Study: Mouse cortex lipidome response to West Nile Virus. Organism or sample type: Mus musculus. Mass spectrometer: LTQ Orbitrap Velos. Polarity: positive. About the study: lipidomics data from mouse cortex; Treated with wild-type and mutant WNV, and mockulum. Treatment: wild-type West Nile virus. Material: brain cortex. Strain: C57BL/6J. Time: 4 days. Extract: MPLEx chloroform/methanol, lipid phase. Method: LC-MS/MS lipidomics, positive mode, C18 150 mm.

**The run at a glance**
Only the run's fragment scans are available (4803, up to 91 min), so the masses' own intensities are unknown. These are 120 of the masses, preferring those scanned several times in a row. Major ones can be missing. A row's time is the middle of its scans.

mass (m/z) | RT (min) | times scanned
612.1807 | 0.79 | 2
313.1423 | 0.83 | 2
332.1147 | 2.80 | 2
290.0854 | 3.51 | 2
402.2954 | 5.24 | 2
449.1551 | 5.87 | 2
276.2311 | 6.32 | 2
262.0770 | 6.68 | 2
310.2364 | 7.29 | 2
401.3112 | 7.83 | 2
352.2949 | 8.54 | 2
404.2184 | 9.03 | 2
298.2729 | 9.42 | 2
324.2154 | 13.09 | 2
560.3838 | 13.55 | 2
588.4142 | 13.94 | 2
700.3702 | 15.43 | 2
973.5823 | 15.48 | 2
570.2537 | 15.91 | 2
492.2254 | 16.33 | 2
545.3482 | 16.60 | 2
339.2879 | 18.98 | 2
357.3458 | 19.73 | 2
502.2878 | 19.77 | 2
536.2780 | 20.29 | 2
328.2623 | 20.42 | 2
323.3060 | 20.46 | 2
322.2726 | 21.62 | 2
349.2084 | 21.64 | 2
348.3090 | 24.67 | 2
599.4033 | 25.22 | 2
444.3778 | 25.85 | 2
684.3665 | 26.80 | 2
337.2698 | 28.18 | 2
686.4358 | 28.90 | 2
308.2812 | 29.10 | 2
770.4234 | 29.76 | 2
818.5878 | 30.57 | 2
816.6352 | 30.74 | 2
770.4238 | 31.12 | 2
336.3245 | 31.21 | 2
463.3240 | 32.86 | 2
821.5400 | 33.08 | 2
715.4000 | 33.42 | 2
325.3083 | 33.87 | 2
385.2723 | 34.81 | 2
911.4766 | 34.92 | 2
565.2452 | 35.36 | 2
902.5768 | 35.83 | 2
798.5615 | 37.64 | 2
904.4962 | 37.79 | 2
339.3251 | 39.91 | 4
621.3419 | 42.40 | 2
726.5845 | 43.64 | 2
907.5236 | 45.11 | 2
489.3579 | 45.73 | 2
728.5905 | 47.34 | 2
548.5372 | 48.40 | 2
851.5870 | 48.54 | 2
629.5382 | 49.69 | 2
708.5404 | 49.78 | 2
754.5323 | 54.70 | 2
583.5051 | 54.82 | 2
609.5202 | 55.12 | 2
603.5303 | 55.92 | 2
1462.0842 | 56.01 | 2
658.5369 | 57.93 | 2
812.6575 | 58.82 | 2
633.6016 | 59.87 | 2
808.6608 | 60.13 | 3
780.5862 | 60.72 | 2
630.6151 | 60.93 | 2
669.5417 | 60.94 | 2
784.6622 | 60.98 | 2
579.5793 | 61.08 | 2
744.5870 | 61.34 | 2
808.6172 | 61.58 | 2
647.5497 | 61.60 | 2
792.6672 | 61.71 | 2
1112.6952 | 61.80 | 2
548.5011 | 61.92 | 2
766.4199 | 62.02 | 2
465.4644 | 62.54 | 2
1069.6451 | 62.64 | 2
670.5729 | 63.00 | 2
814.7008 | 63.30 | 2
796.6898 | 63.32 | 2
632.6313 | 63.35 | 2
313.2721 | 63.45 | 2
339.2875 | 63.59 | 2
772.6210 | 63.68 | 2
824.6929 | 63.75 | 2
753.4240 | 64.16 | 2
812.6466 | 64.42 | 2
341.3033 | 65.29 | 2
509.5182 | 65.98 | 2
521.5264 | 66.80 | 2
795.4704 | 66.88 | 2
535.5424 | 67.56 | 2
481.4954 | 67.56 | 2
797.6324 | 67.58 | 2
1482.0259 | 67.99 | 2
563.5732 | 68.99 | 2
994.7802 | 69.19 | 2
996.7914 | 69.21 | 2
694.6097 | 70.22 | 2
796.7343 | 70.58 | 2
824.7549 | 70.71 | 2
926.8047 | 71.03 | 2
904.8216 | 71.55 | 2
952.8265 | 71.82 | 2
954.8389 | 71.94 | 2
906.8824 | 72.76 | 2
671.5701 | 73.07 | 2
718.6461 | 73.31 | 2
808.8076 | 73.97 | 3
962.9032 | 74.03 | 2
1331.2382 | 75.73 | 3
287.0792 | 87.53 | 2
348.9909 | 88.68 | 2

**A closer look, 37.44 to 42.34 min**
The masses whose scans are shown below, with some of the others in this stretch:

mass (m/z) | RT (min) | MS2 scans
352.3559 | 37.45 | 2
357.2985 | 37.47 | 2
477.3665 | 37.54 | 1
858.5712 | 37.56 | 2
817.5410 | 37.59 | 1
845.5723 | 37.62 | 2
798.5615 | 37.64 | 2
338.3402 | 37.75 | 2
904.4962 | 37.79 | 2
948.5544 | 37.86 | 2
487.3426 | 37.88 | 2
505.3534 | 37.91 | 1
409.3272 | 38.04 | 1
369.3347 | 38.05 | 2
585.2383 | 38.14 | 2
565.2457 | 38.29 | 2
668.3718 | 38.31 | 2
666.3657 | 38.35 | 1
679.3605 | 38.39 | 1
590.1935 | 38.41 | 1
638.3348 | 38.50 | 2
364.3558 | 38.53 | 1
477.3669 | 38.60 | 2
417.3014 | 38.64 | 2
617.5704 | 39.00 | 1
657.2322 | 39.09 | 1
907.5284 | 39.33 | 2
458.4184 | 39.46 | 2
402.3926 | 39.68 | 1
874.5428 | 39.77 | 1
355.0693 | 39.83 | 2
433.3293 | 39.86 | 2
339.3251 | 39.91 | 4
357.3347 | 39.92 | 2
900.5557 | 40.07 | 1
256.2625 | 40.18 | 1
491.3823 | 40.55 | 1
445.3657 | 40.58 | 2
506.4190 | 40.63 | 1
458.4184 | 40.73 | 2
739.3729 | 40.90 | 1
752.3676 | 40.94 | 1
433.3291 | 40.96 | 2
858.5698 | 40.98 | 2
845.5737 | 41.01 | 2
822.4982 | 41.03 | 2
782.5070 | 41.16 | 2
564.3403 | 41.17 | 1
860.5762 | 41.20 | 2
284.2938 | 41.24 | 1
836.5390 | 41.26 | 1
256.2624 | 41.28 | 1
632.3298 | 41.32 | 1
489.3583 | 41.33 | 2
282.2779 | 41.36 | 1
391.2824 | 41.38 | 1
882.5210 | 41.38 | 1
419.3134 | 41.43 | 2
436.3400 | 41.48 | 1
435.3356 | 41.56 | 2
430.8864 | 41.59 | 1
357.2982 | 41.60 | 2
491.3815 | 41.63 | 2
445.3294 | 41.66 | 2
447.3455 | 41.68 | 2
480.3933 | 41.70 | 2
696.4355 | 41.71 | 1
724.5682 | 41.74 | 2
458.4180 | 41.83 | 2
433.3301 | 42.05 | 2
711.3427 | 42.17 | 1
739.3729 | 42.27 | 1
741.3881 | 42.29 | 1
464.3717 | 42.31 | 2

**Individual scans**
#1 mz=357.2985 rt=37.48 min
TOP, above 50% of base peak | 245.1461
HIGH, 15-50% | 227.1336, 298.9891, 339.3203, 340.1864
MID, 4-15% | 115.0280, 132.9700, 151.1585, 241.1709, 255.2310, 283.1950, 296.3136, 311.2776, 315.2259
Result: Best ion formula, uncertain: C21H41O4+. A better scan would help confirm this. Much of the strong signal is not assigned to this ion.

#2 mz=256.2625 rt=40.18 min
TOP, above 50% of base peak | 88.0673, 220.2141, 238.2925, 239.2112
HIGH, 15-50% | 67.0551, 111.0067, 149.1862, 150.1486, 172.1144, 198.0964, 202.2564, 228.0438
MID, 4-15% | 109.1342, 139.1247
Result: Best ion formula, uncertain: C16H34NO+. Much of the strong signal is not assigned to this ion.

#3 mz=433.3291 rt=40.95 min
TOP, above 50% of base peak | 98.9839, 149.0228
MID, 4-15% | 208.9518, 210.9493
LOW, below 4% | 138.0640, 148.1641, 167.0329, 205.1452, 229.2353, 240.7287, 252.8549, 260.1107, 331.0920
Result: Best ion formula, uncertain: C27H45O4+.
Peak formulas, by exact mass:
- 149.0228: C8H5O3+
Structure candidates for C27H44O4 [M+H]+, most likely first:
- 2-O-decyl 1-O-nonyl benzene-1,2-dicarboxylate, CCCCCCCCCCOC(=O)c1ccccc1C(=O)OCCCCCCCCC 0.16
- other 0.84

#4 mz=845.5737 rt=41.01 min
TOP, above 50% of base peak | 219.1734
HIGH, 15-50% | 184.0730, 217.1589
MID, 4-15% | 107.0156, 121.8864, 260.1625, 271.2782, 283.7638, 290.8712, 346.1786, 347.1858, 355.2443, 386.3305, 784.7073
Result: Tentatively the lipid PC 40:9 (C48H78NO8P, [M+NH4]+). A better scan would help confirm this.
Peak formulas, by exact mass:
- 219.1734: C15H23O+
- 217.1589: C15H21O+
- 184.0730: C5H15NO4P+

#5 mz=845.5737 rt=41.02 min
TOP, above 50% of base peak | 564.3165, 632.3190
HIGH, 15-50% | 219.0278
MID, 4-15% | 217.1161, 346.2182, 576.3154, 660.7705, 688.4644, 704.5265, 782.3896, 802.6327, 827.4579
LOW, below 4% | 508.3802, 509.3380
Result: Best ion formula, uncertain: C48H82N2O8P+. A better scan would help confirm this.

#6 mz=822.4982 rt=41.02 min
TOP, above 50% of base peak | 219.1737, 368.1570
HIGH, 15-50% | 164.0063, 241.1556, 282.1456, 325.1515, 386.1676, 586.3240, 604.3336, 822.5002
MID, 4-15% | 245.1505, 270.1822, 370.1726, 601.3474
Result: Ion C48H69N3NaO7+, likely [M+Na]+ of C48H69N3O7; structure open.
Peak formulas, by exact mass:
- 822.5002: precursor
- 604.3336: C33H47N3NaO6+
- 601.3474: C36H50NaO6+
- 386.1676: C18H25N3NaO5+
- 370.1726: C18H25N3NaO4+
- 368.1570: C18H23N3NaO4+
- 325.1515: C17H22N2NaO3+
- 282.1456: C16H21NNaO2+
- 270.1822: C16H25NNaO+
- 245.1505: C14H22NaO2+
- 241.1556: C15H22NaO+
- 219.1737: C15H23O+
- 164.0063: C4H3N3NaO3+
Structure candidates for C48H69N3O7 [M+Na]+, most likely first:
- CC(C)(C)c1cc(Cn2c(=O)n(Cc3cc(C(C)(C)C)c(O)c(C(C)(C)C)c3)c(=O)n(Cc3cc(C(C)(C)C)c(O)c(C(C)(C)CO)c3)c2=O)cc(C(C)(C)C)c1O (in silico) 0.07
- CC(C)(C)c1cc(Cn2c(=O)n(Cc3cc(C(C)(C)C)c(O)c(C(C)(C)C)c3)c(=O)n(C(O)c3cc(C(C)(C)C)c(O)c(C(C)(C)C)c3)c2=O)cc(C(C)(C)C)c1O (in silico) 0.04
- CC(C)(C)c1cc(Cn2c(=O)n(Cc3cc(C(C)(C)C)c(O)c(C(C)(C)C)c3)c(=O)n(Cc3cc(C(C)(C)C)c(O)c(C(C)(C)C)c3O)c2=O)cc(C(C)(C)C)c1O (in silico) 0.04
- other 0.85

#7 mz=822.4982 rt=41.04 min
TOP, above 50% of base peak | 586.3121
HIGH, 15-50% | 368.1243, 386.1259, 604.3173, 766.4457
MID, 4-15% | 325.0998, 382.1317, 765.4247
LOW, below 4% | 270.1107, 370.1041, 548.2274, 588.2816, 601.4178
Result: Ion C48H69N3NaO7+, likely [M+Na]+ of C48H69N3O7; structure open. A better scan would help confirm this.
Peak formulas, by exact mass:
- 604.3173: C38H45NaO5+•
Structure candidates for C48H69N3O7 [M+Na]+, most likely first:
- CC(C)(C)c1cc(Cn2c(=O)n(Cc3cc(C(C)(C)C)c(O)c(C(C)(C)C)c3)c(=O)n(Cc3cc(C(C)(C)C)c(O)c(C(C)(C)CO)c3)c2=O)cc(C(C)(C)C)c1O (in silico) 0.05
- CC(C)(C)c1cc(Cn2c(=O)n(Cc3cc(C(C)(C)C)c(O)c(C(C)(C)C)c3)c(=O)n(C(O)c3cc(C(C)(C)C)c(O)c(C(C)(C)C)c3)c2=O)cc(C(C)(C)C)c1O (in silico) 0.03
- CC(C)(C)c1cc(Cn2c(=O)n(Cc3cc(C(C)(C)C)c(O)c(C(C)(C)C)c3)c(=O)n(Cc3cc(C(C)(C)C)c(O)c(C(C)(C)C)c3O)c2=O)cc(C(C)(C)C)c1O (in silico) 0.03
- other 0.89

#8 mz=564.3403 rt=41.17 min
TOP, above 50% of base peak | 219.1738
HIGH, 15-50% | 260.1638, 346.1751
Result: Formula candidates: C33H46N3O5+ 0.43.

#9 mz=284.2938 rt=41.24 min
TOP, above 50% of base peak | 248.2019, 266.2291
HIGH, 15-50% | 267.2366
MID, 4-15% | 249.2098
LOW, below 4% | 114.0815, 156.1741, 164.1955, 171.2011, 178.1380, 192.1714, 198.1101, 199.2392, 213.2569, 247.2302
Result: Best ion formula, uncertain: C18H38NO+. A better scan would help confirm this. Much of the strong signal is not assigned to this ion.

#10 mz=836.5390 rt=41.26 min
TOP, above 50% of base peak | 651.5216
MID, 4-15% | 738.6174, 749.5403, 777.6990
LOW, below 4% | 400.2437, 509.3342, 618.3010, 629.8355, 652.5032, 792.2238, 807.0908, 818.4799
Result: Tentatively the lipid PS 40:6 (C46H78NO10P, [M+H]+). A better scan would help confirm this.
Peak formulas, by exact mass:
- 651.5216: C42H69NO4+•

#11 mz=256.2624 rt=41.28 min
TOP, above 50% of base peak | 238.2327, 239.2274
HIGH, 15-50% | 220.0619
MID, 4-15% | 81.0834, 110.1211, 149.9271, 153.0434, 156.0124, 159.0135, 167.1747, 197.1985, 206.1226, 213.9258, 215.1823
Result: Best ion formula, uncertain: C16H34NO+.

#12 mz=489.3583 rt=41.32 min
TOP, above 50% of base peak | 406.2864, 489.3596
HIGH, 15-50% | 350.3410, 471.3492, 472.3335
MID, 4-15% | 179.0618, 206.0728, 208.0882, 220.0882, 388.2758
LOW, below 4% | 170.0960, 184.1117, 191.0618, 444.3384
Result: Formula candidates: C30H50ClN2O+ 0.27. Losses from the precursor: NH3 to 472.3335, H2O to 471.3492.

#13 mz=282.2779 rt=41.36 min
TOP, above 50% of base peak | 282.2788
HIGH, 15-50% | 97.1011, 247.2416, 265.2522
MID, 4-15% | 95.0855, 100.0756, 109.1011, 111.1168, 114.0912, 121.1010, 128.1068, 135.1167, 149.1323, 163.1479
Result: Tentatively the lipid FA 18:1 amide (C18H35NO, [M+H]+).
Peak formulas, by exact mass:
- 282.2788: precursor
- 265.2522: C18H33O+ (loss of NH3)
- 247.2416: C18H31+ (loss of H2O + NH3)
- 149.1323: C11H17+
- 135.1167: C10H15+
- 128.1068: C7H14NO+ (loss of C11H22)
- 121.1010: C9H13+
- 114.0912: C6H12NO+ (loss of C12H24)
- 111.1168: C8H15+ (loss of C10H21NO)
- 109.1011: C8H13+ (loss of C10H23NO)
- 100.0756: C5H10NO+ (loss of C13H26)
- 97.1011: C7H13+ (loss of C11H23NO)
- 95.0855: C7H11+ (loss of C11H25NO)

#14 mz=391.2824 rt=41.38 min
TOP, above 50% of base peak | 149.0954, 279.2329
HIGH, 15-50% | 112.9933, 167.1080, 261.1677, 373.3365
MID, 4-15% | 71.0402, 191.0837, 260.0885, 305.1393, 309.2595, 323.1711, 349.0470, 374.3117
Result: Best ion formula, uncertain: C24H39O4+.

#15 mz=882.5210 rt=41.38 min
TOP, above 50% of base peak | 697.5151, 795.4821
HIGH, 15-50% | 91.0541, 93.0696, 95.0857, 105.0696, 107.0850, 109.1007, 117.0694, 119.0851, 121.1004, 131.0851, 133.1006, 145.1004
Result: Lipid: PS 44:11 (C50H76NO10P, [M+H]+).
Peak formulas, by exact mass:
- 145.1004: C11H13+
- 133.1006: C10H13+
- 131.0851: C10H11+
- 121.1004: C9H13+
- 119.0851: C9H11+
- 117.0694: C9H9+
- 109.1007: C8H13+
- 107.0850: C8H11+
- 105.0696: C8H9+
- 95.0857: C7H11+
- 93.0696: C7H9+
- 91.0541: C7H7+

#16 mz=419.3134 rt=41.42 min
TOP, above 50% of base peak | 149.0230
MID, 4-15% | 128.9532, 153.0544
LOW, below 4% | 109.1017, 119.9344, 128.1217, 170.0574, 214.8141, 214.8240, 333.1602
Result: Ion C26H43O4+, likely [M+H]+ of C26H42O4; structure open.
Peak formulas, by exact mass:
- 153.0544: C8H9O3+
- 149.0230: C8H5O3+

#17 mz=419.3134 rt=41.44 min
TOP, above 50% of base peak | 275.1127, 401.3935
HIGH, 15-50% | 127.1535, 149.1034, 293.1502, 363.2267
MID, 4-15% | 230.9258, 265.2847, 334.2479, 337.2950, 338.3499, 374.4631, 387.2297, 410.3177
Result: Composition C26H43O4+; not identified further. A better scan would help confirm this. Much of the strong signal is not assigned to this ion.

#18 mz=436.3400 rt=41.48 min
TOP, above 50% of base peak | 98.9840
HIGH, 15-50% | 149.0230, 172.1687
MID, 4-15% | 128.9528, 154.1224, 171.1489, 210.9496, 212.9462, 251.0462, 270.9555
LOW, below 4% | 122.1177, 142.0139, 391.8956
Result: Best ion formula, uncertain: C26H46NO4+. This ion alone may not settle the call.

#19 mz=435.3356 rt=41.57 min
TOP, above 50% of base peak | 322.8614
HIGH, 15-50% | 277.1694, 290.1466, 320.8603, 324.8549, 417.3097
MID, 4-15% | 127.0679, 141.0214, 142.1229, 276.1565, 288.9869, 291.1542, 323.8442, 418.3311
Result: By mass alone: 142.1229 C8H16NO+.

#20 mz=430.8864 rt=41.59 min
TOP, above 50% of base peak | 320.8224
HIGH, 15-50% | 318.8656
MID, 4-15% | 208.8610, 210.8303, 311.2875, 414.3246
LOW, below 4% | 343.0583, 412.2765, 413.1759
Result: Reads as inorganic or metal-containing ion. A better scan would help confirm this.

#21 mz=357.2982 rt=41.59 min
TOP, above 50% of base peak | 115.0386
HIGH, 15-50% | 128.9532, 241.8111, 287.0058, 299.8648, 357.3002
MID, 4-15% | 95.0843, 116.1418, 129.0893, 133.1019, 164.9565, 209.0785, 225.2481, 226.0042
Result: Ion C21H41O4+, likely [M+H]+ of C21H40O4; structure open. Likely class: Fatty Acyls.
Peak formulas, by exact mass:
- 357.3002: precursor
- 115.0386: C5H7O3+
Structure candidates for C21H40O4 [M+H]+, most likely first:
- 5-hexadecoxy-5-oxopentanoic acid, CCCCCCCCCCCCCCCCOC(=O)CCCC(=O)O 0.06
- bis(2-ethylhexyl) pentanedioate, CCCCC(CC)COC(=O)CCCC(=O)OCC(CC)CCCC 0.04
- other 0.90

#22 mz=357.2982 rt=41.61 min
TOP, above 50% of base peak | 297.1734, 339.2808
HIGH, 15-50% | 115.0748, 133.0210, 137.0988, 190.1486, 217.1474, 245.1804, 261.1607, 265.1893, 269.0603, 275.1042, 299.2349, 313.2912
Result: Best ion formula, uncertain: C21H41O4+.

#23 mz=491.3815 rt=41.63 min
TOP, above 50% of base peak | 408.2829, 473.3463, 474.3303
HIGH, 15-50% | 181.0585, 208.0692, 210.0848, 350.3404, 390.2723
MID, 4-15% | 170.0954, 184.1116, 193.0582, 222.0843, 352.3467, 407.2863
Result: Best ion formula, uncertain: C29H51N2O4+. A better scan would help confirm this. Much of the strong signal is not assigned to this ion.

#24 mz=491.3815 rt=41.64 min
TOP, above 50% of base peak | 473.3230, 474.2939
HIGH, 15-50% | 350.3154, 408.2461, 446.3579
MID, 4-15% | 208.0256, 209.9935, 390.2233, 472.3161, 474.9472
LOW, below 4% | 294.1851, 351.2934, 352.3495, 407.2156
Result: Best ion formula, uncertain: C29H51N2O4+. A better scan would help confirm this. Much of the strong signal is not assigned to this ion.

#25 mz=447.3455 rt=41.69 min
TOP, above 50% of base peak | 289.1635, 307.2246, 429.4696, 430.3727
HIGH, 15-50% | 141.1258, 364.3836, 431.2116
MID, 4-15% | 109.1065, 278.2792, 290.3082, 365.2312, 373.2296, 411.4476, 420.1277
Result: Best ion formula, uncertain: C28H47O4+. Much of the strong signal is not assigned to this ion.

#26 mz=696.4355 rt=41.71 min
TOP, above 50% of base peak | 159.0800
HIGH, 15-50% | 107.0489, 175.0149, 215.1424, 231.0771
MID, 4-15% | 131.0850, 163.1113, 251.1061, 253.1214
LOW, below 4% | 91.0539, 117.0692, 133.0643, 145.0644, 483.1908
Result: Formula candidates: C41H63NO6P+ 0.16. By mass alone: 163.1113 C11H15O+, 131.0850 C10H11+, 107.0489 C7H7O+.

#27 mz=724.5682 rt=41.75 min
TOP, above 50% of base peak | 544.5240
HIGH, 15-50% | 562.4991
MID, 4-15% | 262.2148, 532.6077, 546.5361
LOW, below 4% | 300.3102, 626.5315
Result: Composition C42H78NO8+; not identified further. A better scan would help confirm this.

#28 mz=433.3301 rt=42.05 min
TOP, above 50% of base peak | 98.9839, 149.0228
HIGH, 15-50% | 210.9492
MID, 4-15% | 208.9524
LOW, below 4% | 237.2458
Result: Best ion formula, uncertain: C27H45O4+. Much of the strong signal is not assigned to this ion.

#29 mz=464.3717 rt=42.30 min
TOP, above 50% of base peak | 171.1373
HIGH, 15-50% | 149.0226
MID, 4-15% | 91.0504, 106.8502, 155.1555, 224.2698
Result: Formula candidates: C28H50NO4+ 0.60. Top candidate: [M+H]+ of C28H49NO4. Assuming C28H50NO4+: assigned product ions: 171.1373 C10H19O2+, 149.0226 C8H5O3+.

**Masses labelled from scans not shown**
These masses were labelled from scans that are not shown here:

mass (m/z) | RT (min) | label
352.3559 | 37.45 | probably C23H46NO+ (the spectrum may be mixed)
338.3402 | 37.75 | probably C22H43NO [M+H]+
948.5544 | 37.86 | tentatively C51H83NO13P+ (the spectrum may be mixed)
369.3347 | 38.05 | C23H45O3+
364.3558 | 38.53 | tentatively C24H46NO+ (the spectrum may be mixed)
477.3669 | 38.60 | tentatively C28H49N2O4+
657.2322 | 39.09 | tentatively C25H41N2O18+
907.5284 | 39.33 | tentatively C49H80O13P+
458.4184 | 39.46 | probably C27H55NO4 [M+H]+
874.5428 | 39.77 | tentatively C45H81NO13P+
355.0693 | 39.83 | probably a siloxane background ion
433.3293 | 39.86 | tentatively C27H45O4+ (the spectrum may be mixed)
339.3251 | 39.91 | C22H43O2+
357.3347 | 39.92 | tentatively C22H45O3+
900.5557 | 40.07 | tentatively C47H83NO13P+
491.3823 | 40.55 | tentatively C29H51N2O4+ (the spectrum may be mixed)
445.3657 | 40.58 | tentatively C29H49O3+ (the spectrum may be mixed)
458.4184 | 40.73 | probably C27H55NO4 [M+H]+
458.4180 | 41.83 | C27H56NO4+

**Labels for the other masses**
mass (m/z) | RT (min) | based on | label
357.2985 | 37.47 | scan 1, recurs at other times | tentatively C21H41O4+ (the spectrum may be mixed) (perhaps background, or a peak's tail)
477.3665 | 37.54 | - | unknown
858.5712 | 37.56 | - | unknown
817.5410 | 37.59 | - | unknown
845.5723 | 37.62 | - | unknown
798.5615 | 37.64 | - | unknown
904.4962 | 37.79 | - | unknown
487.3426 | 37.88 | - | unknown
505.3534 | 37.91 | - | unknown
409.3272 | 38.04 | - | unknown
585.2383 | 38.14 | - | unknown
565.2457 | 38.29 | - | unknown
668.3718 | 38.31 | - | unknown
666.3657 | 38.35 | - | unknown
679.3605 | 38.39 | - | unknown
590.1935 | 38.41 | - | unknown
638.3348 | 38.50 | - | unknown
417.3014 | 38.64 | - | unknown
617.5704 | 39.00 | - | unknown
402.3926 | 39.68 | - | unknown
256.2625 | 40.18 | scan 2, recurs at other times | tentatively C16H34NO+ (the spectrum may be mixed) (perhaps background, or a peak's tail)
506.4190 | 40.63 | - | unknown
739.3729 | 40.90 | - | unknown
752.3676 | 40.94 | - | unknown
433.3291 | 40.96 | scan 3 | tentatively C27H45O4+
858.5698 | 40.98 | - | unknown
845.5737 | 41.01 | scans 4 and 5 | tentatively PC 40:9, C48H78NO8P [M+NH4]+
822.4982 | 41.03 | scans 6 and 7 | probably C48H69N3O7 [M+Na]+
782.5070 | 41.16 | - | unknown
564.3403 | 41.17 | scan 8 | unknown
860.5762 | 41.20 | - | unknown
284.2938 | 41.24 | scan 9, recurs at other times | tentatively C18H38NO+ (the spectrum may be mixed) (perhaps background, or a peak's tail)
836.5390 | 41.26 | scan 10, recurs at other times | tentatively PS 40:6, C46H78NO10P [M+H]+ (perhaps background, or a peak's tail)
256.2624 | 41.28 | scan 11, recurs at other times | tentatively C16H34NO+ (perhaps background, or a peak's tail)
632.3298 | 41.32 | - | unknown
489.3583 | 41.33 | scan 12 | unknown
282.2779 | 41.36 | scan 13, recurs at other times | tentatively FA 18:1 amide, C18H35NO [M+H]+, usually a lab contaminant (perhaps background, or a peak's tail)
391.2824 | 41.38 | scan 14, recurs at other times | tentatively C24H39O4+ (perhaps background, or a peak's tail)
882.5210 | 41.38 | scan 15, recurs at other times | PS 44:11, C50H76NO10P [M+H]+ (perhaps background, or a peak's tail)
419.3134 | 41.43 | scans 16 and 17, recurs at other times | probably C26H42O4 [M+H]+ (perhaps background, or a peak's tail)
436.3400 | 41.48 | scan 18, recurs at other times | tentatively C26H46NO4+ (perhaps background, or a peak's tail)
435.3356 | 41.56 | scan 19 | unknown
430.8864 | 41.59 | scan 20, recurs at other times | probably an inorganic or metal-containing ion (perhaps background, or a peak's tail)
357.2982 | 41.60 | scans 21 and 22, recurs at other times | probably C21H40O4 [M+H]+ (perhaps background, or a peak's tail)
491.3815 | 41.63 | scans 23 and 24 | tentatively C29H51N2O4+ (the spectrum may be mixed)
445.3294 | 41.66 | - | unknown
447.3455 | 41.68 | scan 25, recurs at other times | tentatively C28H47O4+ (the spectrum may be mixed) (perhaps background, or a peak's tail)
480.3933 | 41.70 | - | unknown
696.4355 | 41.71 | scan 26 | unknown
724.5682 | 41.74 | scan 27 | probably C42H78NO8+
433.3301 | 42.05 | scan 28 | tentatively C27H45O4+ (the spectrum may be mixed)
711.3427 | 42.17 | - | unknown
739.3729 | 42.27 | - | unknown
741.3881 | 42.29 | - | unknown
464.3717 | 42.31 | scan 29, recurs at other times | unknown (perhaps background, or a peak's tail)